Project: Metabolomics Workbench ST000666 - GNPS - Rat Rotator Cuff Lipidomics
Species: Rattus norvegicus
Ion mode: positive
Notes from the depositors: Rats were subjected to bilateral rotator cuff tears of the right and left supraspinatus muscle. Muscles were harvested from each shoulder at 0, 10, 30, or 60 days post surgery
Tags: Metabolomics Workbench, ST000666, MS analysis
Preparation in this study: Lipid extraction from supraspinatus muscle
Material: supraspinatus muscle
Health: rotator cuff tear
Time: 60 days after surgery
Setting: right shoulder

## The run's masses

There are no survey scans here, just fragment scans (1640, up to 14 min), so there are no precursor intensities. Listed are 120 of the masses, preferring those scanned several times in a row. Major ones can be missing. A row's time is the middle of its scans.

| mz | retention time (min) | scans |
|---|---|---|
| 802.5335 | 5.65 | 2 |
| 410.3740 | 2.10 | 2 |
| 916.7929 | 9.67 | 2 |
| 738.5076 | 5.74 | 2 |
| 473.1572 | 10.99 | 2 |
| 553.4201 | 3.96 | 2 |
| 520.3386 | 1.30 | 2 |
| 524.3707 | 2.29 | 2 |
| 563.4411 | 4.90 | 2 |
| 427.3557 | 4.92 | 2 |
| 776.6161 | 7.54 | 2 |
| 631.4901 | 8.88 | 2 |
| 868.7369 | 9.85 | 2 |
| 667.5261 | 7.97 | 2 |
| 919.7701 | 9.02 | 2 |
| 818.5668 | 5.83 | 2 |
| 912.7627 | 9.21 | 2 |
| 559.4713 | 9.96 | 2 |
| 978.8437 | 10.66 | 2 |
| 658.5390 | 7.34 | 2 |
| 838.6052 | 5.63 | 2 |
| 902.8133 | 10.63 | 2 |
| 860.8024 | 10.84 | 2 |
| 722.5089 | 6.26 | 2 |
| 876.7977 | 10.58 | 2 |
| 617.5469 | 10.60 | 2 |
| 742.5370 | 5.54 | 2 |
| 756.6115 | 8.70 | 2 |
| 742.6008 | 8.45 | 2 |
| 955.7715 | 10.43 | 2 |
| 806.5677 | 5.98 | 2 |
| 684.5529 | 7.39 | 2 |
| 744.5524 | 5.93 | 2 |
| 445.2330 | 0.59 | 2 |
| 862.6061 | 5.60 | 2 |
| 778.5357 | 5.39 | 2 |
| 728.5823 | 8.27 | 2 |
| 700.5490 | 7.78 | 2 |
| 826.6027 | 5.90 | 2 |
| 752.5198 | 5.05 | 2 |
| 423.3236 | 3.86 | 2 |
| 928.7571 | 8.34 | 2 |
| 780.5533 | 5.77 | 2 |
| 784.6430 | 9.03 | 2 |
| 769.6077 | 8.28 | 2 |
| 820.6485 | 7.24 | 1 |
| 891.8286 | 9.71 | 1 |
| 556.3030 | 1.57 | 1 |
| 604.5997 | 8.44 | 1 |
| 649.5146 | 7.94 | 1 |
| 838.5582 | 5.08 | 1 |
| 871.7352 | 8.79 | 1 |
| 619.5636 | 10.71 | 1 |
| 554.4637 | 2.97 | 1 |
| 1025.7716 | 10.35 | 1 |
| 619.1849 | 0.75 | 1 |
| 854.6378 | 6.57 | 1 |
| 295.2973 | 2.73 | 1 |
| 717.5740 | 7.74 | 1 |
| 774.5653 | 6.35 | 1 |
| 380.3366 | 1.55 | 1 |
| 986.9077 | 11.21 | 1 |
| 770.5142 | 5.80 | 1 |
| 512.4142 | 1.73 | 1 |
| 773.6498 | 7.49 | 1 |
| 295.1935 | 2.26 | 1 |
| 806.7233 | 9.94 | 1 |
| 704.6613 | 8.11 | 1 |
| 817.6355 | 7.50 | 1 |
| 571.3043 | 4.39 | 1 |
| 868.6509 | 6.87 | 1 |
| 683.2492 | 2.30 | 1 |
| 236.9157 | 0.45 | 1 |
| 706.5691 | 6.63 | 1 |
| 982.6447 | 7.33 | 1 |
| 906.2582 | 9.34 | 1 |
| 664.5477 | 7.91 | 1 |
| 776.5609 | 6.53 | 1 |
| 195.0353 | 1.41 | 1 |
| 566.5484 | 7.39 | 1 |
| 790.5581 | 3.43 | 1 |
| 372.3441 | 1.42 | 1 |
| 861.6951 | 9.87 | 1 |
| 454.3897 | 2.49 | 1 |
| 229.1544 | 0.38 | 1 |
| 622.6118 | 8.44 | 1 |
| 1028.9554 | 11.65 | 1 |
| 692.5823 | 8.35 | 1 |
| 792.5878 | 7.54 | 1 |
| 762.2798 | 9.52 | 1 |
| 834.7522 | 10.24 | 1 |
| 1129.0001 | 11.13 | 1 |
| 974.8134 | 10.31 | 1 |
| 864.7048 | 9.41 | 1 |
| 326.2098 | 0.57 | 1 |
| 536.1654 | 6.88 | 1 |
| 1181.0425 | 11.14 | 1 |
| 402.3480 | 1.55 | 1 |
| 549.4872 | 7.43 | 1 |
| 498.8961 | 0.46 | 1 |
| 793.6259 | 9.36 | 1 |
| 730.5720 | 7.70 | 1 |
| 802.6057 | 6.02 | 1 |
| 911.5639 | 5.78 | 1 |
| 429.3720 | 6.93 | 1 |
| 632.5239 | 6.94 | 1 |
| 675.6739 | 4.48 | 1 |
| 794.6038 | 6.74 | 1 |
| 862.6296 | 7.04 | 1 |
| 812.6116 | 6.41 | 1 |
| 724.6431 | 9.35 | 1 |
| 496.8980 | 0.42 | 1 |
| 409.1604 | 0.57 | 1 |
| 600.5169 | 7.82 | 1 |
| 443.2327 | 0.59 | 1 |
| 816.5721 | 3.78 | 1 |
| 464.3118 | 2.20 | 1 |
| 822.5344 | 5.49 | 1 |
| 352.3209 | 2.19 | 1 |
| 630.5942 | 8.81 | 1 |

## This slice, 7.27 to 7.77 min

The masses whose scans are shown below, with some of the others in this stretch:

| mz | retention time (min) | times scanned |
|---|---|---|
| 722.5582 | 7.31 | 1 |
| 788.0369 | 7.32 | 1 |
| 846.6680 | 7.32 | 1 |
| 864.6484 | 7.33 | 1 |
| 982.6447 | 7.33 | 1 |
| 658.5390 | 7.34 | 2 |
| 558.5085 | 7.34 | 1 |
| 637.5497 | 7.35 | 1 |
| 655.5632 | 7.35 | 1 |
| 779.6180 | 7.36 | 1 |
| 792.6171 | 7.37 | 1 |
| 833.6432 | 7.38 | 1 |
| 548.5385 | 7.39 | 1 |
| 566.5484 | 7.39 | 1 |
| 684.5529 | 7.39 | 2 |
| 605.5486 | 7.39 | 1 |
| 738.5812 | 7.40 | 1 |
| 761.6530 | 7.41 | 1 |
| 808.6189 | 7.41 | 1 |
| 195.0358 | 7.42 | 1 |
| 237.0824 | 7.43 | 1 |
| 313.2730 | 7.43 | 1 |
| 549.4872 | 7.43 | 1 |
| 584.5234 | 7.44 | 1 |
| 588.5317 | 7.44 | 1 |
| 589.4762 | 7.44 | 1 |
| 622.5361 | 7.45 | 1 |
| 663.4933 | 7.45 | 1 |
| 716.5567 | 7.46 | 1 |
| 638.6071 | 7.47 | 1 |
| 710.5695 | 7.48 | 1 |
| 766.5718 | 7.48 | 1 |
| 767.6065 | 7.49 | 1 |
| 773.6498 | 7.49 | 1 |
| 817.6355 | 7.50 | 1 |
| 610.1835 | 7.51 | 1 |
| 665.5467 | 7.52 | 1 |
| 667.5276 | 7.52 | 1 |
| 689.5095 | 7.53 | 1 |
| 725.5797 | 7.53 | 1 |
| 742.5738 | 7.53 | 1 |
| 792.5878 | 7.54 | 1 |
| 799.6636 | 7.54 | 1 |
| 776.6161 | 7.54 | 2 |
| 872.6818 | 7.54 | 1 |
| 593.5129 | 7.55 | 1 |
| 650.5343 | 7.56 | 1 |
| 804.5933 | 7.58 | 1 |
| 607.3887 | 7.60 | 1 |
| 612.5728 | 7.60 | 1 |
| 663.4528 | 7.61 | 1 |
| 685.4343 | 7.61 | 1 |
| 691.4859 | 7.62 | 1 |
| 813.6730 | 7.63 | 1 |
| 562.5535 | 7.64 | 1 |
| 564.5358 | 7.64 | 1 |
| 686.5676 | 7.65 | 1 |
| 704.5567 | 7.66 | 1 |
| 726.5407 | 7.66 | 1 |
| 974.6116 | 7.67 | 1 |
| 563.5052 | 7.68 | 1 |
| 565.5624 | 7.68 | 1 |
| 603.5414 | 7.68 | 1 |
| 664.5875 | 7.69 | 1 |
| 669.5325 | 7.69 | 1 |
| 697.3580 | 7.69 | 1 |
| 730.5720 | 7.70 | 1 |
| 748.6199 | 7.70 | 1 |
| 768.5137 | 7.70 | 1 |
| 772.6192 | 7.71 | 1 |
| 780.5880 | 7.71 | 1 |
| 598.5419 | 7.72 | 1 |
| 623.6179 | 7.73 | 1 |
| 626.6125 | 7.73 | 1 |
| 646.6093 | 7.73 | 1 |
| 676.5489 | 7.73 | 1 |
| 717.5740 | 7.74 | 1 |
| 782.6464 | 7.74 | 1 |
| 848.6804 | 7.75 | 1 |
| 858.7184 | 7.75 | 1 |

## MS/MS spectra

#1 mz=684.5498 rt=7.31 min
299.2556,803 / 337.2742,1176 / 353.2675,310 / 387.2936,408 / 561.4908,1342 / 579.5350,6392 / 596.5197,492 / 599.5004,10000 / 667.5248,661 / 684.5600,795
Ion formula probably C43H74NO5+.
Fragment ions:
337.2742 = C21H37O3+
579.5350 = C37H71O4+
599.5004 = C39H67O4+
684.5600 = C43H74NO5+ (precursor)

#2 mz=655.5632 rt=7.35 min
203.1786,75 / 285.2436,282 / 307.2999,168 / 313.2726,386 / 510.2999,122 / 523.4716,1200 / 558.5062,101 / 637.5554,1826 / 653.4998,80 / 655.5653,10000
Tentative formulas, best first: C43H75O4+ 0.89; C41H76NaO4+ 0.11. The first would be C43H74O4 as [M+H]+. Assuming C43H75O4+: assigned product ions: 637.5554 C43H73O3+, 523.4716 C33H63O4+, 313.2726 C19H37O3+, 307.2999 C21H39O+, 285.2436 C17H33O3+, 203.1786 C15H23+. Precursor loses H2O to 637.5554.

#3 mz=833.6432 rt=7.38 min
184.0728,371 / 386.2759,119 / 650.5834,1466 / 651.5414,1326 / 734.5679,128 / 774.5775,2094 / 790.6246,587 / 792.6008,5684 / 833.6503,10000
Ion formula probably C47H91N2NaO6P+. This scan alone may not settle the call.

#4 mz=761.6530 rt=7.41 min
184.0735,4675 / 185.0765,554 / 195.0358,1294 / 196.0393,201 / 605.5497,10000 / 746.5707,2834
Ion formula probably C43H90N2O6P+.

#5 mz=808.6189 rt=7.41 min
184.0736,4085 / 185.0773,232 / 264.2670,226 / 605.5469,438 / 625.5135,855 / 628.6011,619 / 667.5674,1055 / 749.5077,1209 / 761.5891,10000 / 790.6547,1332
Ion formula probably C47H87NO7P+. Another ion of the same compound would help confirm this.
Fragment ions:
184.0736 = C5H15NO4P+
625.5135 = C34H74O7P+
628.6011 = C42H78NO2+
761.5891 = C46H82O6P+

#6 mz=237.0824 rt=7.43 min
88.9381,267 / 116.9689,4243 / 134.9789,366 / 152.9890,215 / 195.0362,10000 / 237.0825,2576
Likely inorganic or metal-containing ion.

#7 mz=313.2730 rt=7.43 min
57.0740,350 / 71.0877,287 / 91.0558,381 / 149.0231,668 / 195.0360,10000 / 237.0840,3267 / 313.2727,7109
Ion formula probably C19H37O3+. This scan alone may not settle the call. Much of the strong signal is not assigned to this ion.

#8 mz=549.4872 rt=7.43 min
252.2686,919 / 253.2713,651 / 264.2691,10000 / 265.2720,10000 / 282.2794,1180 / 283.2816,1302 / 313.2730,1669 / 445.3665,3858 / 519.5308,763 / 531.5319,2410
Ion formula probably C35H65O4+. Another ion of the same compound would help confirm this.

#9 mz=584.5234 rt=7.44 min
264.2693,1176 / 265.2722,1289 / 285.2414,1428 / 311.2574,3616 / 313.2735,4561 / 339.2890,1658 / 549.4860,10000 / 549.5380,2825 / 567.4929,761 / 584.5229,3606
Lipid: DG 32:1 (C35H66O5, [M+NH4]+).
Fragment ions:
264.2693 = C18H34N+
285.2414 = C17H33O3+
311.2574 = C19H35O3+
313.2735 = C19H37O3+
339.2890 = C21H39O3+
549.4860 = C35H65O4+
584.5229 = C35H70NO5+ (precursor)

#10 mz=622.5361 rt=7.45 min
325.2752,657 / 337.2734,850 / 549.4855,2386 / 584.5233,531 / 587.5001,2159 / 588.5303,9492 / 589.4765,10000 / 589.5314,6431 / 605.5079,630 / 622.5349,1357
The ion is C38H72NO5+. This scan alone may not settle the call. Much of the strong signal is not assigned to this ion.

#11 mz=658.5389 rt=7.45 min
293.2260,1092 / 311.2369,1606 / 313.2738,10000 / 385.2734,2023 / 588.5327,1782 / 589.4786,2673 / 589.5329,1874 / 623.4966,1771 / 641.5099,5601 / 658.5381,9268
Ion formula probably C41H72NO5+.
Fragment ions:
293.2260 = C22H29+
311.2369 = C22H31O+
313.2738 = C19H37O3+
385.2734 = C25H37O3+
588.5327 = C38H70NO3+
658.5381 = C41H72NO5+ (precursor)

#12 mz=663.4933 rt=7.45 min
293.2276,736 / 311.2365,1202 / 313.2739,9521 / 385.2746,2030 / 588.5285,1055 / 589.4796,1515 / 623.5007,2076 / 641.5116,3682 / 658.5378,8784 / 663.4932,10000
Ion formula probably C41H68NaO5+.

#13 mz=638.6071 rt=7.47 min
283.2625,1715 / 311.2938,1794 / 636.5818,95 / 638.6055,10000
Ion formula probably C40H80NO4+.
Fragment ions:
283.2625 = C18H35O2+
311.2938 = C20H39O2+
638.6055 = C40H80NO4+ (precursor)

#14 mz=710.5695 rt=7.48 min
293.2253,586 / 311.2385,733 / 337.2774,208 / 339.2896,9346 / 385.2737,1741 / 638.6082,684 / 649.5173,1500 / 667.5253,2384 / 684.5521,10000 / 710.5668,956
The ion is C45H76NO5+.
Fragment ions:
293.2253 = C22H29+
311.2385 = C22H31O+
339.2896 = C21H39O3+
385.2737 = C25H37O3+
649.5173 = C43H69O4+
710.5668 = C45H76NO5+ (precursor)

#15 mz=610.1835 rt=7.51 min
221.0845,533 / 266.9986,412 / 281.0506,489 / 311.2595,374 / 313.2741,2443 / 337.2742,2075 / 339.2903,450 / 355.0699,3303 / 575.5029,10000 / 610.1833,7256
Likely siloxane background ion.

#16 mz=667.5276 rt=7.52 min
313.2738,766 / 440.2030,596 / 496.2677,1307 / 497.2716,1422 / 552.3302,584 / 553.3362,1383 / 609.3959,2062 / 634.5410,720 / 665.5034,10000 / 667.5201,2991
Ion formula probably C43H71O5+. This scan alone may not settle the call. Much of the strong signal is not assigned to this ion.

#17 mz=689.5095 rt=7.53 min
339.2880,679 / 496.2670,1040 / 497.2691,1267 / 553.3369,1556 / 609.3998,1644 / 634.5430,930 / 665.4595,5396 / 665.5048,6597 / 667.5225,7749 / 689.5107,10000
Ion formula probably C43H70NaO5+. Another ion of the same compound would help confirm this. Much of the strong signal is not assigned to this ion.

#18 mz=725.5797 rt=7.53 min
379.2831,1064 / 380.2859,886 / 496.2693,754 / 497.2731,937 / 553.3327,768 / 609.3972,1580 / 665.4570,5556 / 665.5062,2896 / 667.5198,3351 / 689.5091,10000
Ion formula probably C45H77N2O5+. Another ion of the same compound would help confirm this.

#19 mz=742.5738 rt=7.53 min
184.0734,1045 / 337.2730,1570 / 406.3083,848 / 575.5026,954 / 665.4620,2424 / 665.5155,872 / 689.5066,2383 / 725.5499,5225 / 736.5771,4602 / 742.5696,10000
Precursor loses NH3 to 725.5499.

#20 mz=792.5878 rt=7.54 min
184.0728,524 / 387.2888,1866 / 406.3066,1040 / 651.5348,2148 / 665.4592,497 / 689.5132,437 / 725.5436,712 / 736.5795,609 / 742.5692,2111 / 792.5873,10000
A weak lead: PC O-38:6, C46H82NO7P, [M+H]+. This scan alone may not settle the call.
Fragment ions:
184.0728 = C5H15NO4P+
387.2888 = C25H39O3+
406.3066 = C21H45NO4P+
689.5132 = C41H72NO5P+•
736.5795 = C44H81O6P+•
792.5873 = C46H83NO7P+ (precursor)

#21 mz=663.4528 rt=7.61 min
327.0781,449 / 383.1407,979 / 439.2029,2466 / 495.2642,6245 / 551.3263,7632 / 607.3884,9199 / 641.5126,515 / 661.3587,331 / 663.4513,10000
[M+H]+ of Tris(2,4-di-tert-butylphenyl)phosphate (C42H63O4P); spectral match. CC(C)(C)c1ccc(OP(=O)(Oc2ccc(C(C)(C)C)cc2C(C)(C)C)Oc2ccc(C(C)(C)C)cc2C(C)(C)C)c(C(C)(C)C)c1.
Fragment ions:
383.1407 = C22H24O4P+
439.2029 = C26H32O4P+
495.2642 = C30H40O4P+
551.3263 = C34H48O4P+
607.3884 = C38H56O4P+
663.4513 = C42H64O4P+ (precursor)

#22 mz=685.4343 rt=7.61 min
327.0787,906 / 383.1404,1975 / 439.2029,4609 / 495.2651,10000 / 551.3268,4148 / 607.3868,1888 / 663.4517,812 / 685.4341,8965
Elutes with scan 21, and the two masses fit one molecule, C42H63O4P, as [M+H]+ there and [M+Na]+ here. Tentatively Tris(2,4-di-tert-butylphenyl)phosphate, CC(C)(C)c1ccc(OP(=O)(Oc2ccc(C(C)(C)C)cc2C(C)(C)C)Oc2ccc(C(C)(C)C)cc2C(C)(C)C)c(C(C)(C)C)c1 (C42H63O4P, [M+Na]+). Likely class: Organic phosphoric acids and derivatives.
Possible structures for C42H63O4P [M+Na]+ (probability):
0.62 Tris(2,4-di-tert-butylphenyl)phosphate, CC(C)(C)c1ccc(OP(=O)(Oc2ccc(C(C)(C)C)cc2C(C)(C)C)Oc2ccc(C(C)(C)C)cc2C(C)(C)C)c(C(C)(C)C)c1
0.05 tris(3,5-ditert-butylphenyl) phosphate, CC(C)(C)c1cc(OP(=O)(Oc2cc(C(C)(C)C)cc(C(C)(C)C)c2)Oc2cc(C(C)(C)C)cc(C(C)(C)C)c2)cc(C(C)(C)C)c1
0.33 none of these
Fragment ions:
607.3868 = C36H57NaO4P+
685.4341 = C42H63NaO4P+ (precursor)

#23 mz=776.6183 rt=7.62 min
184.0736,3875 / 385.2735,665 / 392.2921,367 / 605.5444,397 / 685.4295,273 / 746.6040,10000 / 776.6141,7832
A weak lead: PC 35:0, C43H86NO8P, [M+H]+. This scan alone may not settle the call.
Fragment ions:
184.0736 = C5H15NO4P+
746.6040 = C42H85NO7P+
776.6141 = C43H87NO8P+ (precursor)

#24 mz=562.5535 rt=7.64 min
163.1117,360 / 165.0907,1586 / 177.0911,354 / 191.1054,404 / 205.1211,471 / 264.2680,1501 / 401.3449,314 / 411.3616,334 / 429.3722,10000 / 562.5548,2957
Ion formula probably C37H72NO2+. This scan alone may not settle the call. Much of the strong signal is not assigned to this ion.

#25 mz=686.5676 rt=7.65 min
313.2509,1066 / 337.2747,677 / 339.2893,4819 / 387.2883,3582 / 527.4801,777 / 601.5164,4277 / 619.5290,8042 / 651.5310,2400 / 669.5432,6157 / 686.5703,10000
[M+NH4]+ of DG 18:1_22:5, C43H72O5 (rule-based lipid annotation).
Fragment ions:
337.2747 = C21H37O3+
339.2893 = C21H39O3+
387.2883 = C25H39O3+
527.4801 = C36H63O2+
601.5164 = C39H69O4+
619.5290 = C39H71O5+
669.5432 = C43H73O5+
686.5703 = C43H76NO5+ (precursor)

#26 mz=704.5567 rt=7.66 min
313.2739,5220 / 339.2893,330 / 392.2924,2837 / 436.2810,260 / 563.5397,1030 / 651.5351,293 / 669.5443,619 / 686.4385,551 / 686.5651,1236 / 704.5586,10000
The ion is C39H79NO7P+.
Fragment ions:
313.2739 = C19H37O3+
339.2893 = C21H39O3+
392.2924 = C20H43NO4P+
436.2810 = C21H43NO6P+
563.5397 = C37H71O3+
651.5351 = C36H76O7P+
704.5586 = C39H79NO7P+ (precursor)

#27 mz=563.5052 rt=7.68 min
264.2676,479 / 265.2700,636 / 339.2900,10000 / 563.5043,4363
Tentative formulas, best first: C36H67O4+ 0.19.

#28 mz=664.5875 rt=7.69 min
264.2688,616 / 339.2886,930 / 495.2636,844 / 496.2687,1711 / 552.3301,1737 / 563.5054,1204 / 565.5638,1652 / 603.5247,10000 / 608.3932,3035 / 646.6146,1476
Ion formula probably C41H78NO5+.
Fragment ions:
264.2688 = C18H34N+
339.2886 = C21H39O3+
563.5054 = C36H67O4+
603.5247 = C38H69NO4+•

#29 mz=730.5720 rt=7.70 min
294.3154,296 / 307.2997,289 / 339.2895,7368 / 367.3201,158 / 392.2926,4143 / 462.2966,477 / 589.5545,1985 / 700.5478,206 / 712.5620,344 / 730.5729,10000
The ion is C41H81NO7P+.
Fragment ions:
294.3154 = C20H40N+
339.2895 = C21H39O3+
392.2926 = C20H43NO4P+
462.2966 = C23H45NO6P+
589.5545 = C39H73O3+
712.5620 = C41H79NO6P+
730.5729 = C41H81NO7P+ (precursor)

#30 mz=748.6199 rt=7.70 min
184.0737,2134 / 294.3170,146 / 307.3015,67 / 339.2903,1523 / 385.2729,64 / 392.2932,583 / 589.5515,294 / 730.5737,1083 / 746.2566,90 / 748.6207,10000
Level 3: PC O-34:0 | C42H86NO7P | [M+H]+.
Fragment ions:
184.0737 = C5H15NO4P+
294.3170 = C20H40N+
339.2903 = C21H39O3+
748.6207 = C42H87NO7P+ (precursor)

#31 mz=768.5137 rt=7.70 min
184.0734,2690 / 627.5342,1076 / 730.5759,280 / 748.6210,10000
Ion formula probably C42H75NO9P+. Much of the strong signal is not assigned to this ion.

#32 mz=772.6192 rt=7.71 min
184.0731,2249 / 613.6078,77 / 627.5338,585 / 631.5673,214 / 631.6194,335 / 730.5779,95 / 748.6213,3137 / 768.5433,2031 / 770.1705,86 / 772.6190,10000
ether phosphatidylcholine; PC O-36:2; C44H86NO7P; [M+H]+. Only the total of carbons and double bonds is known.
Fragment ions:
184.0731 = C5H15NO4P+
627.5338 = C41H71O4+
631.5673 = C41H75O4+
772.6190 = C44H87NO7P+ (precursor)

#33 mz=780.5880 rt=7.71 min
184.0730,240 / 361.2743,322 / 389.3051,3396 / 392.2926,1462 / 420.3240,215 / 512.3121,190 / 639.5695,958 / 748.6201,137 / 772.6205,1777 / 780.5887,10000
The ion is C45H83NO7P+.
Fragment ions:
184.0730 = C5H15NO4P+
361.2743 = C23H37O3+
389.3051 = C25H41O3+
392.2926 = C20H43NO4P+
512.3121 = C27H47NO6P+
639.5695 = C43H75O3+
780.5887 = C45H83NO7P+ (precursor)

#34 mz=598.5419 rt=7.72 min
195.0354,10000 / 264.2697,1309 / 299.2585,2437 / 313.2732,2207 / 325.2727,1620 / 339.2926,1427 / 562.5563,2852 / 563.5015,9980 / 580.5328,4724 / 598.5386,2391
The ion is C36H72NO5+. Likely class: Glycerolipids.
Fragment ions:
264.2697 = C18H34N+
299.2585 = C18H35O3+
313.2732 = C19H37O3+
325.2727 = C20H37O3+
563.5015 = C36H67O4+
580.5328 = C36H70NO4+
598.5386 = C36H72NO5+ (precursor)

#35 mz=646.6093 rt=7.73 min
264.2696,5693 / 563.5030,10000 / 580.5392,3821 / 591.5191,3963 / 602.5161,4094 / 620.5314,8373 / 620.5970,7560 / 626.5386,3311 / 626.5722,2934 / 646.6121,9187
Ion formula probably C42H80NO3+. This scan alone may not settle the call. Much of the strong signal is not assigned to this ion.

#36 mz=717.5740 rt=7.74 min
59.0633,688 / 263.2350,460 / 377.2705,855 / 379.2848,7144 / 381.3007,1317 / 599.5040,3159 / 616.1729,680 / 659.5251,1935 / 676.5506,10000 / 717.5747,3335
Ion formula probably C43H77N2O6+. Another ion of the same compound would help confirm this.
Fragment ions:
377.2705 = C23H37O4+
379.2848 = C23H39O4+
381.3007 = C23H41O4+
599.5040 = C39H67O4+
659.5251 = C41H71O6+
676.5506 = C41H74NO6+
717.5747 = C43H77N2O6+ (precursor)

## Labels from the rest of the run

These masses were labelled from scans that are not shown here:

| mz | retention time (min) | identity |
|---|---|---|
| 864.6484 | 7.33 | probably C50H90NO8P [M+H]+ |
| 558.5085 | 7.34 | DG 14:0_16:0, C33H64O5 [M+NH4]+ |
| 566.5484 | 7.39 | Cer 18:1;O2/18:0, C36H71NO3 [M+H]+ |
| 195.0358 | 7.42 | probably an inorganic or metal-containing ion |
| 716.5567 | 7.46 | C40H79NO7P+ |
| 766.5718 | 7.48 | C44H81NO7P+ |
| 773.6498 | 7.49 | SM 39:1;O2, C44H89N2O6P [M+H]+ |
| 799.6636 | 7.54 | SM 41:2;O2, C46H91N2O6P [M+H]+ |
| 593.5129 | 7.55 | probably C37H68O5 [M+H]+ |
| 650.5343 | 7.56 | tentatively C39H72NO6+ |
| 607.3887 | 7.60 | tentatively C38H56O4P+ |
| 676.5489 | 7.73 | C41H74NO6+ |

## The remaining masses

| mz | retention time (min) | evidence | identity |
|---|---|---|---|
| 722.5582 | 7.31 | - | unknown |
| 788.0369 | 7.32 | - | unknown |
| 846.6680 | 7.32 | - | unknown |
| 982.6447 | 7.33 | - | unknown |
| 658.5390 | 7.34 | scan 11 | tentatively C41H72NO5+ |
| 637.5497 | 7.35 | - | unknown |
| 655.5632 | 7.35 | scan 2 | unknown |
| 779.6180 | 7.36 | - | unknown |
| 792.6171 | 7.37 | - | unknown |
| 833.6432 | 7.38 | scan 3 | tentatively C47H91N2NaO6P+ |
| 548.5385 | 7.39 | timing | probably [M+H-H2O]+ of the molecule that gives 566.5484 (Cer 18:1;O2/18:0) |
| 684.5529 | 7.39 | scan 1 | tentatively C43H74NO5+ |
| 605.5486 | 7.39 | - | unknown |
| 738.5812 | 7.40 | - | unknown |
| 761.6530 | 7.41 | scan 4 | tentatively C43H90N2O6P+ |
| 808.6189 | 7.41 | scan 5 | tentatively C47H87NO7P+ |
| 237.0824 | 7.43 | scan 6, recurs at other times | probably an inorganic or metal-containing ion (perhaps background, or a peak's tail) |
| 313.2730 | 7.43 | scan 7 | tentatively C19H37O3+ (the spectrum may be mixed) |
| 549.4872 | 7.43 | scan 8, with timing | probably [M+H-H2O]+ of the molecule that gives 584.5234 (DG 32:1) |
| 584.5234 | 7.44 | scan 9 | DG 32:1, C35H66O5 [M+NH4]+ |
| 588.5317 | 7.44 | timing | probably [M+Na]+ of the molecule that gives 566.5484 (Cer 18:1;O2/18:0) |
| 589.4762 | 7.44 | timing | probably [M+Na]+ of the molecule that gives 584.5234 (DG 32:1) |
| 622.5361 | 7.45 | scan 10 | probably C38H72NO5+ (the spectrum may be mixed) |
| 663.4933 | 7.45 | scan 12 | tentatively C41H68NaO5+ |
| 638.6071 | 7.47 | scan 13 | tentatively C40H80NO4+ |
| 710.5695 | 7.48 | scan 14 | C45H76NO5+ |
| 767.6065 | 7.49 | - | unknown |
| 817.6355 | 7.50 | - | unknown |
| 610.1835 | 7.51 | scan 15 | probably a siloxane background ion |
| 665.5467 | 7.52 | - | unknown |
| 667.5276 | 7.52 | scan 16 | tentatively C43H71O5+ (the spectrum may be mixed) |
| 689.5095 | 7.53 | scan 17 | tentatively C43H70NaO5+ (the spectrum may be mixed) |
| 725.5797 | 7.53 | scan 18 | tentatively C45H77N2O5+ |
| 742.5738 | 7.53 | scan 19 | unknown |
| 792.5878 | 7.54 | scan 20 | tentatively PC O-38:6, C46H82NO7P [M+H]+ |
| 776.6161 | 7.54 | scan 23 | tentatively PC 35:0, C43H86NO8P [M+H]+ |
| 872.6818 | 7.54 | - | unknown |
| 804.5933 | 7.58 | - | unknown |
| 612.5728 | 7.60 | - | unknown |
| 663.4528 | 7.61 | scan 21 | putatively Tris(2,4-di-tert-butylphenyl)phosphate, C42H63O4P [M+H]+, usually a lab contaminant |
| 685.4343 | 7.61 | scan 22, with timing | probably [M+Na]+ of the molecule that gives 663.4528 (putatively Tris(2,4-di-tert-butylphenyl)phosphate), usually a lab contaminant |
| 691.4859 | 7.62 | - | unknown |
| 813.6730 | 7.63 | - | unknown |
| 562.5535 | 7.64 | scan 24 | tentatively C37H72NO2+ (the spectrum may be mixed) |
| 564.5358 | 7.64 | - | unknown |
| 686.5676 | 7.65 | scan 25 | DG 18:1_22:5, C43H72O5 [M+NH4]+ |
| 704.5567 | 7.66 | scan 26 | C39H79NO7P+ |
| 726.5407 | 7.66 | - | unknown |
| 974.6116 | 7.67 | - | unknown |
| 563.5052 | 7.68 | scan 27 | unknown |
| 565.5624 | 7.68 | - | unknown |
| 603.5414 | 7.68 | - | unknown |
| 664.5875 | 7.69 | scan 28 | tentatively C41H78NO5+ |
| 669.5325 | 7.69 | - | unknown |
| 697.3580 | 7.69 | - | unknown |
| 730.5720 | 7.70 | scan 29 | C41H81NO7P+ |
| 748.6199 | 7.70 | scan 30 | PC O-34:0, C42H86NO7P [M+H]+ |
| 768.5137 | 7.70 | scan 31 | tentatively C42H75NO9P+ (the spectrum may be mixed) |
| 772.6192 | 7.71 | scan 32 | PC O-36:2, C44H86NO7P [M+H]+ |
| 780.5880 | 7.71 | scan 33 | C45H83NO7P+ |
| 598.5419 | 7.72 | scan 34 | C36H72NO5+ |
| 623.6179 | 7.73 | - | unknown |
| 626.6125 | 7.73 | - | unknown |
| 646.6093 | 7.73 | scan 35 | tentatively C42H80NO3+ (the spectrum may be mixed) |
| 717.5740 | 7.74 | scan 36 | tentatively C43H77N2O6+ |
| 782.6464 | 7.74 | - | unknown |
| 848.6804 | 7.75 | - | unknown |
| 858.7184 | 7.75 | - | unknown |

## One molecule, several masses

- At 7.39 min, 3 masses probably come from one molecule, Cer 18:1;O2/18:0 (C36H71NO3): 566.5484 [M+H]+, 588.5317 [M+Na]+ and 548.5385 [M+H-H2O]+.
- At 7.44 min, 3 masses probably come from one molecule, DG 32:1 (C35H66O5): 584.5234 [M+NH4]+, 589.4762 [M+Na]+ and 549.4872 [M+H-H2O]+.
- At 7.61 min, 2 masses probably come from one molecule, putatively Tris(2,4-di-tert-butylphenyl)phosphate (C42H63O4P), usually a lab contaminant: 663.4528 [M+H]+ and 685.4343 [M+Na]+.